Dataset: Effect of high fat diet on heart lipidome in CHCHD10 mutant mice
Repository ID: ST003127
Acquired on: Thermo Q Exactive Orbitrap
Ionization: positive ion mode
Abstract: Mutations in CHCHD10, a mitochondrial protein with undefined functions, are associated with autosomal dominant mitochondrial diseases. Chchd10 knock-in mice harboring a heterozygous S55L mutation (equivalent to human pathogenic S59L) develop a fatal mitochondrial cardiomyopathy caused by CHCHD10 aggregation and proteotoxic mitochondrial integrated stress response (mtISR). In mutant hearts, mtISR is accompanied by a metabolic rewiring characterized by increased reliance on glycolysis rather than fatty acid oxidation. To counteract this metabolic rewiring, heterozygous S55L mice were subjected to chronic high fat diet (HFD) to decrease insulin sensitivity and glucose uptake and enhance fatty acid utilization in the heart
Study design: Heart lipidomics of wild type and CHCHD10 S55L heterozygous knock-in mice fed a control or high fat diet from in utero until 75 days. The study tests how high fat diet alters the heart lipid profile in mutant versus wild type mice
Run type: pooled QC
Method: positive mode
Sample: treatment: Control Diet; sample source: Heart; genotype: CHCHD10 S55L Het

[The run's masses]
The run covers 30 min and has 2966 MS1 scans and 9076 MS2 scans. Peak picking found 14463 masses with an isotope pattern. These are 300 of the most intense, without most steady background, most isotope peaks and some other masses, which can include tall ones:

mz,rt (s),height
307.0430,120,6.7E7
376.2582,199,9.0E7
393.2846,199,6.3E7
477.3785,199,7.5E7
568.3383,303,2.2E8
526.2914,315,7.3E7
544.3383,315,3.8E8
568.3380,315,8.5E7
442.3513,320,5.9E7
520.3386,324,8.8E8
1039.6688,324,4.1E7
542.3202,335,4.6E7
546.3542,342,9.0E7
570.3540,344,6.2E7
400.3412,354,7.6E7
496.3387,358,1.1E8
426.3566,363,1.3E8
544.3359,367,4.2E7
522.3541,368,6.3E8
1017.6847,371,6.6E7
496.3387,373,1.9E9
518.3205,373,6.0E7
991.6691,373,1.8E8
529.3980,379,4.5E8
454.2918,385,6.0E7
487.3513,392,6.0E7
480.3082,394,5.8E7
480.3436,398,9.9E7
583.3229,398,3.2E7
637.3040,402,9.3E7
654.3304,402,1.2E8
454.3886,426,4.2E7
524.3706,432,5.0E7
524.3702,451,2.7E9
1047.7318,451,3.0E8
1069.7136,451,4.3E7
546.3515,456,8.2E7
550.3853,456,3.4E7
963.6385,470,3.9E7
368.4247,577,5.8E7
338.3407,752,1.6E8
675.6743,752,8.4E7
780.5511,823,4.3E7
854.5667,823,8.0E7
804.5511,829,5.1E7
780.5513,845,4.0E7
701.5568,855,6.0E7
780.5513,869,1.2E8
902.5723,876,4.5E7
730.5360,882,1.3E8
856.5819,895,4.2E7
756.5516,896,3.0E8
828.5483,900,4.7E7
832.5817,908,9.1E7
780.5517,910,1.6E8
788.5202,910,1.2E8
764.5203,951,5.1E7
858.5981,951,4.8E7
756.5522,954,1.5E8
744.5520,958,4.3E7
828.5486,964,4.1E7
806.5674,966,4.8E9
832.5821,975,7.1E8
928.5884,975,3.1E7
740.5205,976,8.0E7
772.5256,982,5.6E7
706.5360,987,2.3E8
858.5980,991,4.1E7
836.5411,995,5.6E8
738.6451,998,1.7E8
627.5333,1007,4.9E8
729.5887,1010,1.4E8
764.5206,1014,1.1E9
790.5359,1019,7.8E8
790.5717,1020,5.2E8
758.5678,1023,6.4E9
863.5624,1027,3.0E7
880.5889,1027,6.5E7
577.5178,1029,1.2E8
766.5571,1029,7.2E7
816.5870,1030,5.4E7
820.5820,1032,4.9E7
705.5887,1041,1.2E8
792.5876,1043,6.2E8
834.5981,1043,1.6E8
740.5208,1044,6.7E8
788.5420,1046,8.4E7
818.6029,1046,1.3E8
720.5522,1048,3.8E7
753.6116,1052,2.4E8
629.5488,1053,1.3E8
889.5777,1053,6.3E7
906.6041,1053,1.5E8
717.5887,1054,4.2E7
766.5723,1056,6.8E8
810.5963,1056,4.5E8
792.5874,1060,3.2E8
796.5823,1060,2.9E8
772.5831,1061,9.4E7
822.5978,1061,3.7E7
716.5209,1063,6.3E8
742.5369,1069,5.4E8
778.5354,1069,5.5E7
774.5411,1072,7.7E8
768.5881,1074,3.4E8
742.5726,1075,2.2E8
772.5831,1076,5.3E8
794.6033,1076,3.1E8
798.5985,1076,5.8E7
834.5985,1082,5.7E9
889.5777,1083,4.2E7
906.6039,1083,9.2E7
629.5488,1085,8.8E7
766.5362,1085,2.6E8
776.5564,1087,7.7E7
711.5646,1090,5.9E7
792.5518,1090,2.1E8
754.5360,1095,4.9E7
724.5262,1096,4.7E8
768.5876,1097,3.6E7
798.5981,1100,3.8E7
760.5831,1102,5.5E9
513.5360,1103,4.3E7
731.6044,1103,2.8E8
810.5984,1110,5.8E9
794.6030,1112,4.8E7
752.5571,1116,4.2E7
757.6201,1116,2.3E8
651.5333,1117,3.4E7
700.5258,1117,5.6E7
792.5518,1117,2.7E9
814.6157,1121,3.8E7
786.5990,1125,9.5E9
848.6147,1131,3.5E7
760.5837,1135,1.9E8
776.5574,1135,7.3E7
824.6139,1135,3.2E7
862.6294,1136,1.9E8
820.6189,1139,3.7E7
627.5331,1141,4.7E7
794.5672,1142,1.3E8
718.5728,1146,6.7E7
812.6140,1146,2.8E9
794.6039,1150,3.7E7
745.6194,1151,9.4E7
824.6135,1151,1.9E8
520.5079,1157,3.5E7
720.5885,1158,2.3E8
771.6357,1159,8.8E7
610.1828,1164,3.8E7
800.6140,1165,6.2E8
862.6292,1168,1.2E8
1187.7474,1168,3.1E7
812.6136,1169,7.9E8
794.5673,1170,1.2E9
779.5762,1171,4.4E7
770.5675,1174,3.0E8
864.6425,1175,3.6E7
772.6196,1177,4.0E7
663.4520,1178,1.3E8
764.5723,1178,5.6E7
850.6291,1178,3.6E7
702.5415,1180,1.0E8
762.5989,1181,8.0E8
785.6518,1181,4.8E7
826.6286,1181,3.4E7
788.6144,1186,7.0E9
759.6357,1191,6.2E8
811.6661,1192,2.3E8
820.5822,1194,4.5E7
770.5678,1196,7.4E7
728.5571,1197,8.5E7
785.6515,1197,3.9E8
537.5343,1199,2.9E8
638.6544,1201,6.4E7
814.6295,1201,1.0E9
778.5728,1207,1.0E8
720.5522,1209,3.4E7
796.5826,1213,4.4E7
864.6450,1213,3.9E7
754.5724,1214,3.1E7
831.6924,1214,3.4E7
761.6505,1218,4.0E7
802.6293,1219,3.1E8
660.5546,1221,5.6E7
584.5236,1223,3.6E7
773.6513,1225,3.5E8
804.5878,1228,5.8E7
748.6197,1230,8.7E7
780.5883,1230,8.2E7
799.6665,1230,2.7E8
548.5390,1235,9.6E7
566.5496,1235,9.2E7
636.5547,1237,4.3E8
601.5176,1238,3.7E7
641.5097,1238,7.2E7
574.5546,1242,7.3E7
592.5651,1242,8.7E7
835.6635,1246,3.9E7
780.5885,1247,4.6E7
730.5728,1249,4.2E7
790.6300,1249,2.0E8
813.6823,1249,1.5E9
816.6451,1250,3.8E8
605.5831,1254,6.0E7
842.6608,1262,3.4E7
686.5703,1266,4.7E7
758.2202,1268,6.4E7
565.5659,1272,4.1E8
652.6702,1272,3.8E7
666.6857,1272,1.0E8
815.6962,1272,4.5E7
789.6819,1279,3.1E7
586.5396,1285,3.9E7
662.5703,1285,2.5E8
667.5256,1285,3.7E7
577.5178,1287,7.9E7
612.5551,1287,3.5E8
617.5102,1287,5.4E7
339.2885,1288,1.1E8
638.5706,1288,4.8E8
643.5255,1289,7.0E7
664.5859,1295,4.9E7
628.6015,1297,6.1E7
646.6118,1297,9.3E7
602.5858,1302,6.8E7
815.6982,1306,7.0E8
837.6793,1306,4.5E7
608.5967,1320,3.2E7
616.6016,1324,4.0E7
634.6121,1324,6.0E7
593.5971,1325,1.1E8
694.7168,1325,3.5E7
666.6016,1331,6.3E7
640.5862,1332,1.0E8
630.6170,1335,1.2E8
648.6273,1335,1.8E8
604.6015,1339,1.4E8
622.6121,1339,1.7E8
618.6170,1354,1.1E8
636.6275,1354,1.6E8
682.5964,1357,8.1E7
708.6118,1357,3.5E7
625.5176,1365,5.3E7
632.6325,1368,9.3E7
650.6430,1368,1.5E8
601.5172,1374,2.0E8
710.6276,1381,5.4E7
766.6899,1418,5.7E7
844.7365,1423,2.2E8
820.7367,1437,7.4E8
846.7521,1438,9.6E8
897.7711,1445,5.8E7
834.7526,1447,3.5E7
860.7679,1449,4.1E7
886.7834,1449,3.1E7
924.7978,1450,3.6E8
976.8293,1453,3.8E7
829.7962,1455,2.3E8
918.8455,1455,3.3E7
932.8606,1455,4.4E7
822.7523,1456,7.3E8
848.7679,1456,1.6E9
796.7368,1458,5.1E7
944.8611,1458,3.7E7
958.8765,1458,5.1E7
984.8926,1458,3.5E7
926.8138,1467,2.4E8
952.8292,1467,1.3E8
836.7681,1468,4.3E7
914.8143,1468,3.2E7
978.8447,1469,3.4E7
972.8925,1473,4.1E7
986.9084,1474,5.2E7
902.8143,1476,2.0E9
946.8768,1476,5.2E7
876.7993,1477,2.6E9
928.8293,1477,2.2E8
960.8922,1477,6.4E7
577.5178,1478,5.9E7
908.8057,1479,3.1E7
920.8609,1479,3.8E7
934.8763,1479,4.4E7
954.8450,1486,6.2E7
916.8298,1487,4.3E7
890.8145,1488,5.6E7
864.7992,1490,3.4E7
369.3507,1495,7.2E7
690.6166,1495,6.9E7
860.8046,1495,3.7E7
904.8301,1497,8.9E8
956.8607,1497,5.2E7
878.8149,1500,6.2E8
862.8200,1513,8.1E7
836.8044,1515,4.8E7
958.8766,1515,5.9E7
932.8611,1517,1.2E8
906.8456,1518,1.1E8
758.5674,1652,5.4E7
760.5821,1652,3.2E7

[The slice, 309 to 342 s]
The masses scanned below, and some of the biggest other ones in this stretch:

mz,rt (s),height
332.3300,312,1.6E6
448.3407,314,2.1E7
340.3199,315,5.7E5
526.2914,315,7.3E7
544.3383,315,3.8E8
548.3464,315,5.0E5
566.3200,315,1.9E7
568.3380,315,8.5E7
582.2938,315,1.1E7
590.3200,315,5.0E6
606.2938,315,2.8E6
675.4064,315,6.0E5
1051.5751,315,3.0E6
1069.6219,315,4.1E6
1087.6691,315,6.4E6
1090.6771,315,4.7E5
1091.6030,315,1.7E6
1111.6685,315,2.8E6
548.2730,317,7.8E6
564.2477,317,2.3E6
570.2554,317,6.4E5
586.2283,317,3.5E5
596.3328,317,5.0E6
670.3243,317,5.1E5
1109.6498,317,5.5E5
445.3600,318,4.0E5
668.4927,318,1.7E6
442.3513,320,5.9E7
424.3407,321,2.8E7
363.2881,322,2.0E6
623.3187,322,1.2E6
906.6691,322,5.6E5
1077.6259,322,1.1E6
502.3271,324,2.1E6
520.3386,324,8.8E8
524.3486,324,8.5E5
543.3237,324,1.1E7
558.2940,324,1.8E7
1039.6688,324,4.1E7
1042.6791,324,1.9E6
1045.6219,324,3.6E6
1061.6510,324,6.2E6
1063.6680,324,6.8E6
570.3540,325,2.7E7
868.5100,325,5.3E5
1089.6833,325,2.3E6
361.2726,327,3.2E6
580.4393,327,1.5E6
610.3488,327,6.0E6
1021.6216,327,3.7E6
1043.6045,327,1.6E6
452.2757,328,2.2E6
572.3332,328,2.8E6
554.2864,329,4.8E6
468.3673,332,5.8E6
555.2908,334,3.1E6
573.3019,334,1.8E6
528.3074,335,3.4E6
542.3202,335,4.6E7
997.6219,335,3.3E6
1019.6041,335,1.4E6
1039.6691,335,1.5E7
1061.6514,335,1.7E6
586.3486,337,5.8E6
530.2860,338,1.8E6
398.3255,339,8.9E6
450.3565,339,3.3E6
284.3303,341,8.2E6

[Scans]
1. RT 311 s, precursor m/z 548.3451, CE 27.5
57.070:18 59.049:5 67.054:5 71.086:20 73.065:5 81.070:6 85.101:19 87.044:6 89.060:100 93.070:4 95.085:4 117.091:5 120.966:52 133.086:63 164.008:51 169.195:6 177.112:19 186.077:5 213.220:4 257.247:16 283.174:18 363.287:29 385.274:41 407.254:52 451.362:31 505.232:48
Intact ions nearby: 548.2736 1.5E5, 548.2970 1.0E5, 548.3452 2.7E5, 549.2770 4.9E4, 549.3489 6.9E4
Ion formula probably C24H54NO10S+. This spectrum alone may not be enough to confirm it. The spectrum may be mixed.
Ranked candidates for C24H50O10S [M+NH4]+:
- CCCCCCCCCCCCOCCOCCOCCOCCOCCOCCOS(=O)(=O)O (0.48)
- other (0.52)
Peaks:
- m/z 57.070 C4H9+
- m/z 59.049 C3H7O+
- m/z 67.054 C5H7+
- m/z 71.086 C5H11+
- m/z 73.065 C4H9O+
- m/z 81.070 C6H9+
- m/z 85.101 C6H13+
- m/z 87.044 C4H7O2+
- m/z 89.060 C4H9O2+
- m/z 93.070 C7H9+
- m/z 95.085 C7H11+
- m/z 117.091 C6H13O2+
- m/z 133.086 C6H13O3+
- m/z 169.195 C12H25+
- m/z 177.112 C8H17O4+
- m/z 257.247 C16H33O2+
- m/z 283.174 C12H27O7+
- m/z 451.362 C24H51O7+ (H3NO3S lost)

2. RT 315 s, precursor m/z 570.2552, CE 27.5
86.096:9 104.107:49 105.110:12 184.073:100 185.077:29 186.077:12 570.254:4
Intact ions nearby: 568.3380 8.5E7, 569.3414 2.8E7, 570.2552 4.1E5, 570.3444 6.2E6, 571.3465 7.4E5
Fragments with one fitting formula: 104.107 C5H14NO+, 86.096 C5H12N+. Commonly read as 104.107 (choline), though other structures fit. The spectrum may be mixed.

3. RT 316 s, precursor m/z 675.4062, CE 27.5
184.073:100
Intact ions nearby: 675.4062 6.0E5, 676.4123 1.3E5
Unknown.

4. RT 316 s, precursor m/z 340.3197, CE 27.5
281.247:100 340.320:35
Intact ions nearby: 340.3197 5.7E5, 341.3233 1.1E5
Probably FA 16:1 ester of choline, C21H42NO2, as [M]+.
Peaks:
- m/z 281.247 C18H33O2+ (C3H9N lost)
- m/z 340.320 precursor

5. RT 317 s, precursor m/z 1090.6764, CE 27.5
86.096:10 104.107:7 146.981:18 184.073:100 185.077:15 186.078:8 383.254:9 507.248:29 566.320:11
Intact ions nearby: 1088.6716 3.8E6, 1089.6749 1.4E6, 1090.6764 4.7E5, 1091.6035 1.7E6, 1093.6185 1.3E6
Fragments with one fitting formula: 104.107 C5H14NO+, 86.096 C5H12N+.

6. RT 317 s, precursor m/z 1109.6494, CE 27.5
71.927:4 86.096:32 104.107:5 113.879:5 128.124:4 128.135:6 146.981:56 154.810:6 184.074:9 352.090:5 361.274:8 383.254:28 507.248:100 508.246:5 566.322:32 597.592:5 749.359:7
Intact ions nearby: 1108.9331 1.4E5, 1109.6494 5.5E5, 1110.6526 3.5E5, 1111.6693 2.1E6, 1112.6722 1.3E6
Ion formula probably C56H100N2NaO14P2+. Another ion of the same compound would help confirm this.
Peaks:
- m/z 86.096 C5H12N+
- m/z 104.107 C5H14NO+
- m/z 146.981 C2H5NaO4P+

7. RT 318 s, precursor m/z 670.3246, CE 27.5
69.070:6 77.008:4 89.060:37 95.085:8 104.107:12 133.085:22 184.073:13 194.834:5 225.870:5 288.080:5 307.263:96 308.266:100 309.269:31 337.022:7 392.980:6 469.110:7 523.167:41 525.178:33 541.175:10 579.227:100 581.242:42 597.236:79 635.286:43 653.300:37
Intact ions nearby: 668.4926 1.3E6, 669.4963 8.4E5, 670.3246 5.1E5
Losses from the precursor: NH3 to 653.300. Fragments with one fitting formula: 133.085 C6H13O3+, 104.107 C5H14NO+, 95.085 C7H11+, 89.060 C4H9O2+, 69.070 C5H9+. Commonly read as 133.085 (polyethylene glycol unit), 89.060 (polyethylene glycol unit), though other structures fit.

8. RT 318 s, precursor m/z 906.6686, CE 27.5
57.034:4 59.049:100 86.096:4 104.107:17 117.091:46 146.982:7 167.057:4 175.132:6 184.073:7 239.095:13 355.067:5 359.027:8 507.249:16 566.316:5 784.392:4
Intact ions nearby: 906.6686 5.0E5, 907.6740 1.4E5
[M+NH4]+ of C45H92O16, probably CC(O)COC(C)COC(C)COC(C)COC(C)COC(C)COC(C)COC(C)COC(C)COC(C)COC(C)COC(C)COC(C)COC(C)COC(C)CO. Class: Organooxygen compounds.
Ranked candidates for C45H92O16 [M+NH4]+:
- CC(O)COC(C)COC(C)COC(C)COC(C)COC(C)COC(C)COC(C)COC(C)COC(C)COC(C)COC(C)COC(C)COC(C)COC(C)CO (0.74)
- other (0.26)
Peaks:
- m/z 57.034 C3H5O+
- m/z 59.049 C3H7O+
- m/z 117.091 C6H13O2+
- m/z 175.132 C9H19O3+

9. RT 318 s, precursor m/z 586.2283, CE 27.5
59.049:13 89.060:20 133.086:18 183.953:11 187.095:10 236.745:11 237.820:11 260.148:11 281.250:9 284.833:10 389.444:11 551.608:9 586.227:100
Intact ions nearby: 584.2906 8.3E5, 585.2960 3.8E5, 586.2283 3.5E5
Ion formula probably C27H43KNNaO7P+. Another ion of the same compound would help confirm this.

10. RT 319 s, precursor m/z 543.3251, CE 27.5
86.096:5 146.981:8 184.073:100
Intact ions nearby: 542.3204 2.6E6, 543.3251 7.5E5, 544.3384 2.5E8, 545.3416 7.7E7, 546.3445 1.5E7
Ion formula C26H50NNaO7P+; adduct and structure open. Class: Glycerophospholipids. What was isolated is the M+1 isotope of that ion.

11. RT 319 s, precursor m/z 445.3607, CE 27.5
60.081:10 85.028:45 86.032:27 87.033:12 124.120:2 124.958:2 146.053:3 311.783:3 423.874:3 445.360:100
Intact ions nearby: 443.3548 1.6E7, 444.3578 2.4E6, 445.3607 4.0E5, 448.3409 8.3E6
Fragments with one fitting formula: 85.028 C4H5O2+, 60.081 C3H10N+. Commonly read as 85.028 (the acylcarnitine marker), though other structures fit.

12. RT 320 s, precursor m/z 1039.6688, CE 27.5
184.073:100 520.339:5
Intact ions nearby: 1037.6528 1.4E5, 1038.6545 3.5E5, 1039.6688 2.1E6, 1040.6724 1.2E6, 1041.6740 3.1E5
Probably LPC 18:2, C26H50NO7P, as [2M+H]+. Another ion of the same compound would help confirm this.

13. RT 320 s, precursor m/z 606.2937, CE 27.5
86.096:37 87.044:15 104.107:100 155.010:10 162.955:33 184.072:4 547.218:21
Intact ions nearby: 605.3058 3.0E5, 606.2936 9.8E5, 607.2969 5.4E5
Probably LPC 22:6, C30H50NO7P, as [M+K]+. Another ion of the same compound would help confirm this.
Peaks:
- m/z 86.096 C5H12N+
- m/z 87.044 C4H7O2+
- m/z 104.107 C5H14NO+
- m/z 162.955 C2H5KO4P+

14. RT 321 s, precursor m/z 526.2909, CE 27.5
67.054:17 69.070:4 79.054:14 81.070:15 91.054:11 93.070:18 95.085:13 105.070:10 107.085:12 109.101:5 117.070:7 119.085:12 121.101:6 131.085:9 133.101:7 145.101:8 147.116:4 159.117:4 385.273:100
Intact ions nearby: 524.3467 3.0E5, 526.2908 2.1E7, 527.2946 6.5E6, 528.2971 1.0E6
[M+H]+ of LPE 22:6, C27H44NO7P (rule-based lipid annotation).
Peaks:
- m/z 67.054 C5H7+
- m/z 69.070 C5H9+
- m/z 79.054 C6H7+
- m/z 81.070 C6H9+
- m/z 91.054 C7H7+
- m/z 93.070 C7H9+
- m/z 95.085 C7H11+
- m/z 105.070 C8H9+
- m/z 107.085 C8H11+
- m/z 109.101 C8H13+
- m/z 117.070 C9H9+
- m/z 119.085 C9H11+
- m/z 121.101 C9H13+
- m/z 131.085 C10H11+
- m/z 133.101 C10H13+
- m/z 145.101 C11H13+
- m/z 147.116 C11H15+
- m/z 159.117 C12H15+
- m/z 385.273 C25H37O3+

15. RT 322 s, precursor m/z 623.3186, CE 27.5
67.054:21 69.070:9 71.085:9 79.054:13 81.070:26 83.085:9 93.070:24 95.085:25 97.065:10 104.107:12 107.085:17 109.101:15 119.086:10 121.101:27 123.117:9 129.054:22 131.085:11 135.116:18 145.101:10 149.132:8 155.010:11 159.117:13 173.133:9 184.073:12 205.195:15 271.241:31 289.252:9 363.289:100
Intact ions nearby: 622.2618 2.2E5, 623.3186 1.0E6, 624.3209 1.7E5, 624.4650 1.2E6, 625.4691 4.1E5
Tentatively the lipid PI O-20:3 (C29H51O12P, [M+H]+).
Peaks:
- m/z 67.054 C5H7+
- m/z 69.070 C5H9+
- m/z 71.085 C5H11+
- m/z 79.054 C6H7+
- m/z 81.070 C6H9+
- m/z 83.085 C6H11+
- m/z 93.070 C7H9+
- m/z 95.085 C7H11+
- m/z 97.065 C6H9O+
- m/z 107.085 C8H11+
- m/z 109.101 C8H13+
- m/z 119.086 C9H11+
- m/z 121.101 C9H13+
- m/z 123.117 C9H15+
- m/z 129.054 C6H9O3+
- m/z 131.085 C10H11+
- m/z 135.116 C10H15+
- m/z 145.101 C11H13+
- m/z 149.132 C11H17+
- m/z 155.010 C3H8O5P+
- m/z 159.117 C12H15+
- m/z 173.133 C13H17+
- m/z 205.195 C15H25+
- m/z 271.241 C20H31+
- m/z 289.252 C20H33O+
- m/z 363.289 C23H39O3+

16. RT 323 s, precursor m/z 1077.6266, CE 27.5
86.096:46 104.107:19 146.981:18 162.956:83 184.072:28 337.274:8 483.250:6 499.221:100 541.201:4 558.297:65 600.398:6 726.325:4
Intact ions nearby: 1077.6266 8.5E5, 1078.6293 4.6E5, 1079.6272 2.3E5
Appears at about the same time as scan 12, and the two masses fit one molecule, C26H50NO7P, as [2M+H]+ there and [2M+K]+ here. That would make the ion C52H100KN2O14P2+.
Peaks:
- m/z 86.096 C5H12N+
- m/z 104.107 C5H14NO+
- m/z 162.956 C2H5KO4P+
- m/z 337.274 C21H37O3+

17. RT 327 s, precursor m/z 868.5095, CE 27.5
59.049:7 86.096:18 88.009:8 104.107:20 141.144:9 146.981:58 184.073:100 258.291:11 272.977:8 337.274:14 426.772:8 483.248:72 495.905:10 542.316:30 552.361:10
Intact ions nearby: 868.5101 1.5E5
Fragments with one fitting formula: 104.107 C5H14NO+, 86.096 C5H12N+, 59.049 C3H7O+. Commonly read as 104.107 (choline), though other structures fit.

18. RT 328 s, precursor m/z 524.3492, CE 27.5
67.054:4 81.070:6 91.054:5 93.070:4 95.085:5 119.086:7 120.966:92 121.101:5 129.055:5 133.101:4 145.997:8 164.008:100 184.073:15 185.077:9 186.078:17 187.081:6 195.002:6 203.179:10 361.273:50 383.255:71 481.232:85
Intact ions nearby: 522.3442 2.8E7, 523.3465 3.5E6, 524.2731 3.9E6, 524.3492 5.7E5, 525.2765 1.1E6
Fragments with one fitting formula: 129.055 C6H9O3+, 119.086 C9H11+, 95.085 C7H11+, 91.054 C7H7+, 81.070 C6H9+. The spectrum may be mixed.

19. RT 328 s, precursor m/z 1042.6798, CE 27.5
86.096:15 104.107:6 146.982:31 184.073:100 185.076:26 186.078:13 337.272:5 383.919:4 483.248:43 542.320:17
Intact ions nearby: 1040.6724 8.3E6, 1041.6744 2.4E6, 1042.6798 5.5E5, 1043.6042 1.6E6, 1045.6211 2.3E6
Fragments with one fitting formula: 104.107 C5H14NO+, 86.096 C5H12N+.

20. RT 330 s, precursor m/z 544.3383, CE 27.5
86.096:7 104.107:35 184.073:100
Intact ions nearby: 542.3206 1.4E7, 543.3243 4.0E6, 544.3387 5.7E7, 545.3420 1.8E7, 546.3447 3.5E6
Level 3: LPC 20:4 | C28H50NO7P | [M+H]+.
Peaks:
- m/z 86.096 C5H12N+
- m/z 104.107 C5H14NO+

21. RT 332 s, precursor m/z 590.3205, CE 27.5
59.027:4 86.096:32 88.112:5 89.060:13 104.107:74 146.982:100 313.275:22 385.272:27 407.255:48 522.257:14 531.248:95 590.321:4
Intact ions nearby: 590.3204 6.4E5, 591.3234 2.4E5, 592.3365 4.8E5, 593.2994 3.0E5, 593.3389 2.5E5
Appears at about the same time as scan 13, and together they fit one molecule, C30H50NO7P, as [M+K]+ there and [M+Na]+ here. Tentatively the lipid LPC 22:6 (C30H50NO7P, [M+Na]+).
Peaks:
- m/z 86.096 C5H12N+
- m/z 88.112 C5H14N+
- m/z 104.107 C5H14NO+
- m/z 146.982 C2H5NaO4P+
- m/z 385.272 C25H37O3+
- m/z 522.257 C25H42NNaO7P+ (C5H8 lost)
- m/z 531.248 C27H41NaO7P+ (C3H9N lost)
- m/z 590.321 precursor

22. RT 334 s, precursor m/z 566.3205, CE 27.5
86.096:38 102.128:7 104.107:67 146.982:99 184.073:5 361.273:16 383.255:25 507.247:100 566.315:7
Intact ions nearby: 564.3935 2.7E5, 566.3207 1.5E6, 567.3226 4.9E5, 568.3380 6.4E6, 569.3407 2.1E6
Comes out with scan 20, and the two masses fit one molecule, C28H50NO7P, as [M+H]+ there and [M+Na]+ here. Probably LPC 20:4, C28H50NO7P, as [M+Na]+.
Peaks:
- m/z 86.096 C5H12N+
- m/z 102.128 C6H16N+
- m/z 104.107 C5H14NO+
- m/z 146.982 C2H5NaO4P+
- m/z 361.273 C23H37O3+
- m/z 507.247 C25H41NaO7P+ (C3H9N lost)
- m/z 566.315 precursor

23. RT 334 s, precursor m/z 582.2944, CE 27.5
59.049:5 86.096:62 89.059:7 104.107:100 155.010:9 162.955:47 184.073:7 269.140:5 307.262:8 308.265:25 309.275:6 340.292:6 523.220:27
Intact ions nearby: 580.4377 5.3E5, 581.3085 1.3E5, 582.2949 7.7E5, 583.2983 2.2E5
Appears at about the same time as scan 20, and the two masses fit one molecule, C28H50NO7P, as [M+H]+ there and [M+K]+ here. The ion is then C28H50KNO7P+.
Peaks:
- m/z 59.049 C3H7O+
- m/z 86.096 C5H12N+
- m/z 104.107 C5H14NO+
- m/z 162.955 C2H5KO4P+
- m/z 307.262 C20H35O2+
- m/z 523.220 C25H41KO7P+ (C3H9N lost)

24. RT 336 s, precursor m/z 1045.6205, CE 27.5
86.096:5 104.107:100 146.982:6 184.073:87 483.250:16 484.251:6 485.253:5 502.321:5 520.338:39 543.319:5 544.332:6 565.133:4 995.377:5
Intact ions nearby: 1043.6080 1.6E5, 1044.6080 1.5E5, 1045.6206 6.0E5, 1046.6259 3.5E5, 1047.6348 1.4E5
Fragments with one fitting formula: 104.107 C5H14NO+, 86.096 C5H12N+. Commonly read as 104.107 (choline), though other structures fit.

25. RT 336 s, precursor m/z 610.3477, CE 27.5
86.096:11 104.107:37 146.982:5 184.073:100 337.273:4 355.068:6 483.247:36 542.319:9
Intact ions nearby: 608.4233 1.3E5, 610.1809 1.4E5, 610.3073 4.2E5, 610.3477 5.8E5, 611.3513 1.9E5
Fragments with one fitting formula: 104.107 C5H14NO+, 86.096 C5H12N+. Commonly read as 104.107 (choline), though other structures fit.

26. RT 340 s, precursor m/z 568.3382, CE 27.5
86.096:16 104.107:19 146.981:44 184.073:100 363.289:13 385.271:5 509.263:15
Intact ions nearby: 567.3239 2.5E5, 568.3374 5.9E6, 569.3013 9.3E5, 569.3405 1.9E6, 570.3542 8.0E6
This mass peaks at the same time as that of scan 13, and together they fit one molecule, C30H50NO7P, as [M+K]+ there and [M+H]+ here. Probably LPC 22:6, C30H50NO7P, as [M+H]+.
Peaks:
- m/z 86.096 C5H12N+
- m/z 104.107 C5H14NO+
- m/z 363.289 C23H39O3+
- m/z 385.271 C18H42O6P+

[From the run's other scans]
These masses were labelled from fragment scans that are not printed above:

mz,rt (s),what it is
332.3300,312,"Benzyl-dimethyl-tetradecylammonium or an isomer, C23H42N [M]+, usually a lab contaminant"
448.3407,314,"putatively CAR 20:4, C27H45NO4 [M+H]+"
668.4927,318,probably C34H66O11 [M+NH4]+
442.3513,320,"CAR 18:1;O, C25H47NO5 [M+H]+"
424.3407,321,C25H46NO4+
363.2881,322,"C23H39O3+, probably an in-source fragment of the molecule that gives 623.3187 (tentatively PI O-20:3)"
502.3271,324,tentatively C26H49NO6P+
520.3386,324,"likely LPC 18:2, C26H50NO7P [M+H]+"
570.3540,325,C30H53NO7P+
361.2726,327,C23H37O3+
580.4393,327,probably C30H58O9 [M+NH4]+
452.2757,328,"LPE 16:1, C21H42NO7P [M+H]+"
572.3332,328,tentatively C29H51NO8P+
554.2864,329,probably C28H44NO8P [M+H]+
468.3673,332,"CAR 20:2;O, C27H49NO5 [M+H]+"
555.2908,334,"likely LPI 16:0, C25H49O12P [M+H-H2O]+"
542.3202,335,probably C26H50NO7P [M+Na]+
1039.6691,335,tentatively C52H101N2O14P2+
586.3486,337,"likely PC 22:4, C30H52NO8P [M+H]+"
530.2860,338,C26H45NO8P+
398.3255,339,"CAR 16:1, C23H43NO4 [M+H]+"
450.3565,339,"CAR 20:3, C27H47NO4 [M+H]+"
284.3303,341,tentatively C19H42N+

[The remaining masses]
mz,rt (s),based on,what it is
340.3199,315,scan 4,"likely FA 16:1 ester of choline, C21H42NO2 [M]+"
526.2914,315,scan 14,"LPE 22:6, C27H44NO7P [M+H]+"
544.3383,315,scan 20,"LPC 20:4, C28H50NO7P [M+H]+"
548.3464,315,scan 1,tentatively C24H54NO10S+ (the spectrum may be mixed)
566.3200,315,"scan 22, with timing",probably [M+Na]+ of the molecule that gives 544.3383 (LPC 20:4)
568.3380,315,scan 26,"likely LPC 22:6, C30H50NO7P [M+H]+"
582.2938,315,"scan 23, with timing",probably [M+K]+ of the molecule that gives 544.3383 (LPC 20:4)
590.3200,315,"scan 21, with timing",probably [M+Na]+ of the molecule that gives 568.3380 (likely LPC 22:6)
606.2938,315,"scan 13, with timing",probably [M+K]+ of the molecule that gives 568.3380 (likely LPC 22:6)
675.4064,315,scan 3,unknown
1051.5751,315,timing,probably [2M+H]+ of the molecule that gives 526.2914 (LPE 22:6)
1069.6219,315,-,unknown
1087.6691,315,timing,probably [2M+H]+ of the molecule that gives 544.3383 (LPC 20:4)
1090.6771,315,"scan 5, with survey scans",probably an isotope peak of 1087.6691
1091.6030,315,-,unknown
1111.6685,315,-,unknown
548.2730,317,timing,probably [M+Na]+ of the molecule that gives 526.2914 (LPE 22:6)
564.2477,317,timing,probably [M+K]+ of the molecule that gives 526.2914 (LPE 22:6)
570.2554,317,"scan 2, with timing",probably [M+2Na-H]+ of the molecule that gives 526.2914 (LPE 22:6)
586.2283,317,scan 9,tentatively C27H43KNNaO7P+
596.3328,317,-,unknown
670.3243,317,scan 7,unknown
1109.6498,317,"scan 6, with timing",probably [2M+Na]+ of the molecule that gives 544.3383 (LPC 20:4)
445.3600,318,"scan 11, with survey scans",probably an isotope peak of 442.3513
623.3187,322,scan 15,"tentatively PI O-20:3, C29H51O12P [M+H]+"
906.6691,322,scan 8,"likely CC(O)COC(C)COC(C)COC(C)COC(C)COC(C)COC(C)COC(C)COC(C)COC(C)COC(C)COC(C)COC(C)COC(C)COC(C)CO, C45H92O16 [M+NH4]+, usually a lab contaminant"
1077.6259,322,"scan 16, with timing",probably [2M+K]+ of the molecule that gives 520.3386 (likely LPC 18:2)
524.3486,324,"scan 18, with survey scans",probably an isotope peak of 520.3386
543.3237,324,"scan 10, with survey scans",probably an isotope peak of 542.3201
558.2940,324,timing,probably [M+K]+ of the molecule that gives 520.3386 (likely LPC 18:2)
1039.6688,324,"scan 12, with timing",probably [2M+H]+ of the molecule that gives 520.3386 (likely LPC 18:2)
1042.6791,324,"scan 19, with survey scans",probably an isotope peak of 1039.6688
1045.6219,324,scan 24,unknown
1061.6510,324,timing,probably [2M+Na]+ of the molecule that gives 520.3386 (likely LPC 18:2)
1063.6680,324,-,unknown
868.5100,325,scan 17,unknown
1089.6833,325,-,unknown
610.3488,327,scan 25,unknown
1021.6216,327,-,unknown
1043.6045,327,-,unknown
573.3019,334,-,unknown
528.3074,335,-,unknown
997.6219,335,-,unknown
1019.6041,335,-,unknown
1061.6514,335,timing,probably [2M+Na]+ of the molecule that gives 542.3202 (C26H50NO7P)

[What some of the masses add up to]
- At 315 s, 5 masses probably come from one molecule, LPC 20:4 (C28H50NO7P): 544.3383 [M+H]+, 566.3200 [M+Na]+, 582.2938 [M+K]+, 1087.6691 [2M+H]+ and 1109.6498 [2M+Na]+.
- At 315 s, 3 masses probably come from one molecule, likely LPC 22:6 (C30H50NO7P): 568.3380 [M+H]+, 590.3200 [M+Na]+ and 606.2938 [M+K]+.
- At 315 s, 5 masses probably come from one molecule, LPE 22:6 (C27H44NO7P): 526.2914 [M+H]+, 548.2730 [M+Na]+, 564.2477 [M+K]+, 570.2554 [M+2Na-H]+ and 1051.5751 [2M+H]+.
- At 322 s, 2 masses probably come from one molecule, tentatively PI O-20:3 (C29H51O12P): 623.3187 [M+H]+ and 363.2881 fragment.
- At 324 s, 5 masses probably come from one molecule, likely LPC 18:2 (C26H50NO7P): 520.3386 [M+H]+, 558.2940 [M+K]+, 1039.6688 [2M+H]+, 1061.6510 [2M+Na]+ and 1077.6259 [2M+K]+.
- At 335 s, 2 masses probably come from one molecule, C26H50NO7P: 542.3202 [M+Na]+ and 1061.6514 [2M+Na]+.